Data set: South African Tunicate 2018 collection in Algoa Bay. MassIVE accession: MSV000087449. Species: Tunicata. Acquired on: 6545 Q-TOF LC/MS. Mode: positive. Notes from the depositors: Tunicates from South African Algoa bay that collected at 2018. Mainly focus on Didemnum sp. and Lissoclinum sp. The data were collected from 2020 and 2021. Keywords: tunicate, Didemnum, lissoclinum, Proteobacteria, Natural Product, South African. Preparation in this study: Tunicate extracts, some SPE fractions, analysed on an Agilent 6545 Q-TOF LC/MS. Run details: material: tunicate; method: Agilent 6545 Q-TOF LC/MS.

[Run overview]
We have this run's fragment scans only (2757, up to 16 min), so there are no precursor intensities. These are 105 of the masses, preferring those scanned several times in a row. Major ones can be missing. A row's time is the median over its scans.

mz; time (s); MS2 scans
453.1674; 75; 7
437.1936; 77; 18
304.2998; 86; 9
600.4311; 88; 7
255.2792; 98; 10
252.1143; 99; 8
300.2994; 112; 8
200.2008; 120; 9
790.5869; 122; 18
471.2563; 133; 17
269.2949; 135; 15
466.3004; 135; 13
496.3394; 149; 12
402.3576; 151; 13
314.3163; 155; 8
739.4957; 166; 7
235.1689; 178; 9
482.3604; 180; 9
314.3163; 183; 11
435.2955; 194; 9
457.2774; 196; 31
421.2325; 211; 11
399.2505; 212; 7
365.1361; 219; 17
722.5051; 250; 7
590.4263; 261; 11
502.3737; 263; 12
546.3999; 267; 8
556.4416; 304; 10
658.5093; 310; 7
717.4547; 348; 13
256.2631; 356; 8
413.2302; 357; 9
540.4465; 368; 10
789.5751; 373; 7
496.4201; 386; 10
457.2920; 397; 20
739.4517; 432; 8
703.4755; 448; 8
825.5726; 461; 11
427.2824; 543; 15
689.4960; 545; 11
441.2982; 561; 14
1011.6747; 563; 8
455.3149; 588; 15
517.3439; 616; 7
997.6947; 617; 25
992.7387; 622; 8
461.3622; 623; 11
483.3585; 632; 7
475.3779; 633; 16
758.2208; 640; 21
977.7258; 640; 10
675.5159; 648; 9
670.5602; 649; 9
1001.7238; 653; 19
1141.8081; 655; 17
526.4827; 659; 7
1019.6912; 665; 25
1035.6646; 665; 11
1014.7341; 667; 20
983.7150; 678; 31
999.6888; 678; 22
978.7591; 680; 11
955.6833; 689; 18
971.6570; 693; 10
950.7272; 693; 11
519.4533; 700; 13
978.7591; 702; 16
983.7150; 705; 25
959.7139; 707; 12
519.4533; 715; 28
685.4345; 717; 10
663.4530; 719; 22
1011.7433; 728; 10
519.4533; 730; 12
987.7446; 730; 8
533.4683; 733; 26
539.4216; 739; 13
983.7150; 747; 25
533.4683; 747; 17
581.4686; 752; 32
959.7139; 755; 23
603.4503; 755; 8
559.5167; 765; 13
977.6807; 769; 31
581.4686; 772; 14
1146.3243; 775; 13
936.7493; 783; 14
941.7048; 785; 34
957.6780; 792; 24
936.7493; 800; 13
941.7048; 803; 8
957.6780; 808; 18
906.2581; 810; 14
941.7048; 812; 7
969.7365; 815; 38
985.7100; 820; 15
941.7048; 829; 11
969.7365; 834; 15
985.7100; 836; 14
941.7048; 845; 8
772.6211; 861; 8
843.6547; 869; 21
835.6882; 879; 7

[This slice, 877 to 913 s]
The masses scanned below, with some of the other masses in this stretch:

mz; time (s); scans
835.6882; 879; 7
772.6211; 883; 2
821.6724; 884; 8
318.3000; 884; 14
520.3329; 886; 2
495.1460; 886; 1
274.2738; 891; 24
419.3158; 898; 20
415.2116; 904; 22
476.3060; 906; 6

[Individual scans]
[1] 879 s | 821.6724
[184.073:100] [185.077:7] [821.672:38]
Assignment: The ion is C45H94N2O8P+. Class: Glycerophospholipids.

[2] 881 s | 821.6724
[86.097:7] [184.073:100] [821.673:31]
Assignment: The ion is C45H94N2O8P+. Class: Glycerophospholipids.
Annotated peaks:
  821.673 precursor
  86.097 C5H12N+

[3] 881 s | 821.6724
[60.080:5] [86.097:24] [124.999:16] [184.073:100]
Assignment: Tentative composition C45H94N2O8P+.
Annotated peaks:
  124.999 C2H6O4P+
  86.097 C5H12N+
  60.080 C3H10N+

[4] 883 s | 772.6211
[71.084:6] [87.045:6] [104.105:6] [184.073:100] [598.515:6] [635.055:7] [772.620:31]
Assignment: [M+H]+ of PC O-36:2, C44H86NO7P (rule-based lipid annotation).
Annotated peaks:
  772.620 precursor
  87.045 C4H7O2+

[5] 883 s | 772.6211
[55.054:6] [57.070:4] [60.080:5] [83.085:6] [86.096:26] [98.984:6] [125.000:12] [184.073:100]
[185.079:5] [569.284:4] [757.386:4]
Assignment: ether phosphatidylcholine; PC O-36:2; C44H86NO7P; [M+H]+. Sum composition; the individual chains are not resolved.
Annotated peaks:
  125.000 C2H6O4P+
  98.984 H4O4P+
  86.096 C5H12N+
  83.085 C6H11+
  60.080 C3H10N+
  57.070 C4H9+
  55.054 C4H7+

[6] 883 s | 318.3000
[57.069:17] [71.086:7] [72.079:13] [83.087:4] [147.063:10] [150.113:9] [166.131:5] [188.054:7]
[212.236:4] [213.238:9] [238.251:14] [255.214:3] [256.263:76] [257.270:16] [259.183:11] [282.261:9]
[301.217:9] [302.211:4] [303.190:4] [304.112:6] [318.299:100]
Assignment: The ion is C18H40NO3+.
Annotated peaks:
  318.299 precursor
  256.263 C16H34NO+ (loss of C2H6O2)
  150.113 C6H16NO3+ (loss of C12H24)
  71.086 C5H11+
  57.069 C4H9+
Possible structures for C18H36O3 [M+NH4]+ (probability):
  2-hydroxyoctadecanoate, CCCCCCCCCCCCCCCCC(O)C(=O)O: 16%
  10(S)-Hydroxyoctadecanoic acid, CCCCCCCCC(O)CCCCCCCCC(=O)O: 5%
  other: 79%

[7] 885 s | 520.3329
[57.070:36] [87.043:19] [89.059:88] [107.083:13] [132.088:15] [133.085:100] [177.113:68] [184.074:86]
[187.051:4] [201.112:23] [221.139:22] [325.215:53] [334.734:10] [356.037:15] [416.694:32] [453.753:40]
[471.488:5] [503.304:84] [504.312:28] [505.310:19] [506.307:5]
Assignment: Precursor loses NH3 to 503.304. Small ions: 57.070 C4H9+.

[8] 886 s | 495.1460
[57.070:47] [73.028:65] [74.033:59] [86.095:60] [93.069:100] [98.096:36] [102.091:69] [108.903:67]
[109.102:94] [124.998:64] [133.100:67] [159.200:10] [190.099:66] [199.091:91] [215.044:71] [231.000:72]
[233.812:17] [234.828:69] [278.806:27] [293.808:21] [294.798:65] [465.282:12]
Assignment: Small ions: 133.100 C10H13+, 98.096 C6H12N+, 93.069 C7H9+, 73.028 C3H5O2+, 57.070 C4H9+.

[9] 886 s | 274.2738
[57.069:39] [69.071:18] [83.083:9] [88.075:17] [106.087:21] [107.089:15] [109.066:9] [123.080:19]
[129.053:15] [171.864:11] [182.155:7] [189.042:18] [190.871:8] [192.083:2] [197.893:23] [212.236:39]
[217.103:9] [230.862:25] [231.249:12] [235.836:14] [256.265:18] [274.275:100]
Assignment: The ion is C16H36NO2+.

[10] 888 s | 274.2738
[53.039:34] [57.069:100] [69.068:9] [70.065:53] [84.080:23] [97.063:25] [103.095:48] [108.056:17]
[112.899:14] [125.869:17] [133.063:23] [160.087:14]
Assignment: The ion is C16H36NO2+. Class: Fatty Acyls.
Annotated peaks:
  57.069 C4H9+
  53.039 C4H5+

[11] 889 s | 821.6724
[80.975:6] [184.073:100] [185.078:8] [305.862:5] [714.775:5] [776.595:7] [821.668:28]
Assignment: The ion is C45H94N2O8P+. Class: Glycerophospholipids.

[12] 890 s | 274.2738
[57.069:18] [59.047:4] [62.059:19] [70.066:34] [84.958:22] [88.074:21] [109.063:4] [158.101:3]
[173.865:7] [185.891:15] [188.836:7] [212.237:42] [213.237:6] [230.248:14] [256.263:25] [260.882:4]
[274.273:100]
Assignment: Ion C16H36NO2+, likely [M+H]+ of C16H35NO2; structure open.
Annotated peaks:
  274.273 precursor
  256.263 C16H34NO+ (loss of H2O)
  230.248 C14H32NO+ (loss of C2H4O)
  212.237 C14H30N+ (loss of C2H6O2)
  70.066 C4H8N+
  62.059 C2H8NO+
Possible structures (probability):
  Lauryldiethanolamine, CCCCCCCCCCCCN(CCO)CCO as [M+H]+: 34%
  Palmitic acid, CCCCCCCCCCCCCCCC(=O)O as [M+NH4]+: 5%
  other: 61%

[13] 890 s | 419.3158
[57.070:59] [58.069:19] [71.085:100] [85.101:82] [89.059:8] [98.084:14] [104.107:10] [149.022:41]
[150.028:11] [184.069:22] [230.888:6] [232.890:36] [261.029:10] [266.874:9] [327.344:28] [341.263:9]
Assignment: Ion C26H43O4+, likely [M+H]+ of C26H42O4; structure open. Class: Benzene and substituted derivatives.
Annotated peaks:
  85.101 C6H13+
  71.085 C5H11+
  57.070 C4H9+
Possible structures for C26H42O4 [M+H]+ (probability):
  Maxacalcitol, C=C1C(=CC=C2CCCC3(C)C2CCC3C(C)OCCC(C)(C)O)CC(O)CC1O: 43%
  Diisononyl phthalate, CC(C)CCCCCCOC(=O)c1ccccc1C(=O)OCCCCCCC(C)C: 17%
  Bis(3,5,5-trimethylhexyl) phthalate, CC(CCOC(=O)c1ccccc1C(=O)OCCC(C)CC(C)(C)C)CC(C)(C)C: 8%
  other: 32%

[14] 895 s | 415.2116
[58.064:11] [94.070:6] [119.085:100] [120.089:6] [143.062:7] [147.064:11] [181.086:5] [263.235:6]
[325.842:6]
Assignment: The ion is C24H31O6+.
Annotated peaks:
  181.086 C10H13O3+
  119.085 C9H11+
Possible structures for C24H30O6 [M+H]+ (probability):
  Austinoneol, C=C1C2(C)CC3=C(C)C4(C=CC(=O)OC4(C)C)CCC3(C)C1(C(=O)OC)C(=O)C2O: 14%
  other: 86%

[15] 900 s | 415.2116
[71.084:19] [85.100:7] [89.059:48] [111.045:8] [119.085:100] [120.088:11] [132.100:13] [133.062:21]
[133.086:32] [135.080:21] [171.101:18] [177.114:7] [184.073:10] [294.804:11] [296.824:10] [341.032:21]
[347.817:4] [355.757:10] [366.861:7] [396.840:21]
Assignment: The ion is C24H31O6+.
Annotated peaks:
  171.101 C9H15O3+
  135.080 C9H11O+
  119.085 C9H11+
  111.045 C6H7O2+
  85.100 C6H13+

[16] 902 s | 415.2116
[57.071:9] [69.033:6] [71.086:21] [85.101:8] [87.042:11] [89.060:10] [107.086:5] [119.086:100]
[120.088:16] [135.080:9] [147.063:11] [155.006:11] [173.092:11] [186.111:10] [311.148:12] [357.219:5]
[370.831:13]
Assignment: The ion is C24H31O6+.
Annotated peaks:
  311.148 C16H23O6+ (loss of C8H8)
  135.080 C9H11O+
  119.086 C9H11+
  107.086 C8H11+
  85.101 C6H13+
  71.086 C5H11+
  69.033 C4H5O+
  57.071 C4H9+

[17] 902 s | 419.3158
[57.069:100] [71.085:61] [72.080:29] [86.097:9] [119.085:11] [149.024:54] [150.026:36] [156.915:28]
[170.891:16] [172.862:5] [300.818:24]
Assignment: Ion C26H43O4+, likely [M+H]+ of C26H42O4; structure open. Class: Benzene and substituted derivatives.
Annotated peaks:
  149.024 C8H5O3+
  119.085 C9H11+
  71.085 C5H11+
  57.069 C4H9+

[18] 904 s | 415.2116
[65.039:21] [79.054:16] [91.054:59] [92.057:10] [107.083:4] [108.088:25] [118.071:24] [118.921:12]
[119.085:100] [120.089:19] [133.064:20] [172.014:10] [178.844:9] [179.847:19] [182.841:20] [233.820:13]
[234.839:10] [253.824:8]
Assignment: The ion is C24H31O6+.
Annotated peaks:
  133.064 C9H9O+
  119.085 C9H11+
  91.054 C7H7+
  79.054 C6H7+
  65.039 C5H5+

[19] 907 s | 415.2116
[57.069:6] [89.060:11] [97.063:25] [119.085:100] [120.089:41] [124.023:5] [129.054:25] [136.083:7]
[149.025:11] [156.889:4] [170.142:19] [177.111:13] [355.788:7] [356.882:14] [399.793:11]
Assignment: The ion is C24H31O6+.
Annotated peaks:
  129.054 C6H9O3+
  119.085 C9H11+

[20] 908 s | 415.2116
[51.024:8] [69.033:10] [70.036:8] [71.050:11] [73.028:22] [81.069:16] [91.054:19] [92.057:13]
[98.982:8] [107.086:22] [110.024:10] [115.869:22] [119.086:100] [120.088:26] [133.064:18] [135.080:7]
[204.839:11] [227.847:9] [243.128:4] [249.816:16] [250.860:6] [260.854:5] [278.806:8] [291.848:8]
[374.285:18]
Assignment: The ion is C24H31O6+.
Annotated peaks:
  135.080 C9H11O+
  133.064 C9H9O+
  119.086 C9H11+
  107.086 C8H11+
  91.054 C7H7+
  81.069 C6H9+
  73.028 C3H5O2+
  71.050 C4H7O+
  69.033 C4H5O+

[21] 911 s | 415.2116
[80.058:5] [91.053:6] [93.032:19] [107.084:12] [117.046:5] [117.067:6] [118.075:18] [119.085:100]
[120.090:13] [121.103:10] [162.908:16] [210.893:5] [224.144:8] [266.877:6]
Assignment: The ion is C24H31O6+.
Annotated peaks:
  119.085 C9H11+

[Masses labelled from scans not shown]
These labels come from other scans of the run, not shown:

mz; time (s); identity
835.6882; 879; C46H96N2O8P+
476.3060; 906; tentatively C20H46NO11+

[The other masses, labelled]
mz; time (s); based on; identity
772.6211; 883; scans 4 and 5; PC O-36:2, C44H86NO7P [M+H]+
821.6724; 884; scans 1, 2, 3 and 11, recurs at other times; C45H94N2O8P+ (perhaps background, or a peak's tail)
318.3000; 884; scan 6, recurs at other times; C18H40NO3+ (perhaps background, or a peak's tail)
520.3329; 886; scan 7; not assigned
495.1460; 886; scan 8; not assigned
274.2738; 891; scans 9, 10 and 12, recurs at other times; probably C16H35NO2 [M+H]+ (perhaps background, or a peak's tail)
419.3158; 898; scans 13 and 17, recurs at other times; probably C26H42O4 [M+H]+ (perhaps background, or a peak's tail)
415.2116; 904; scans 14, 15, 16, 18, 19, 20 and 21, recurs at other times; C24H31O6+ (perhaps background, or a peak's tail)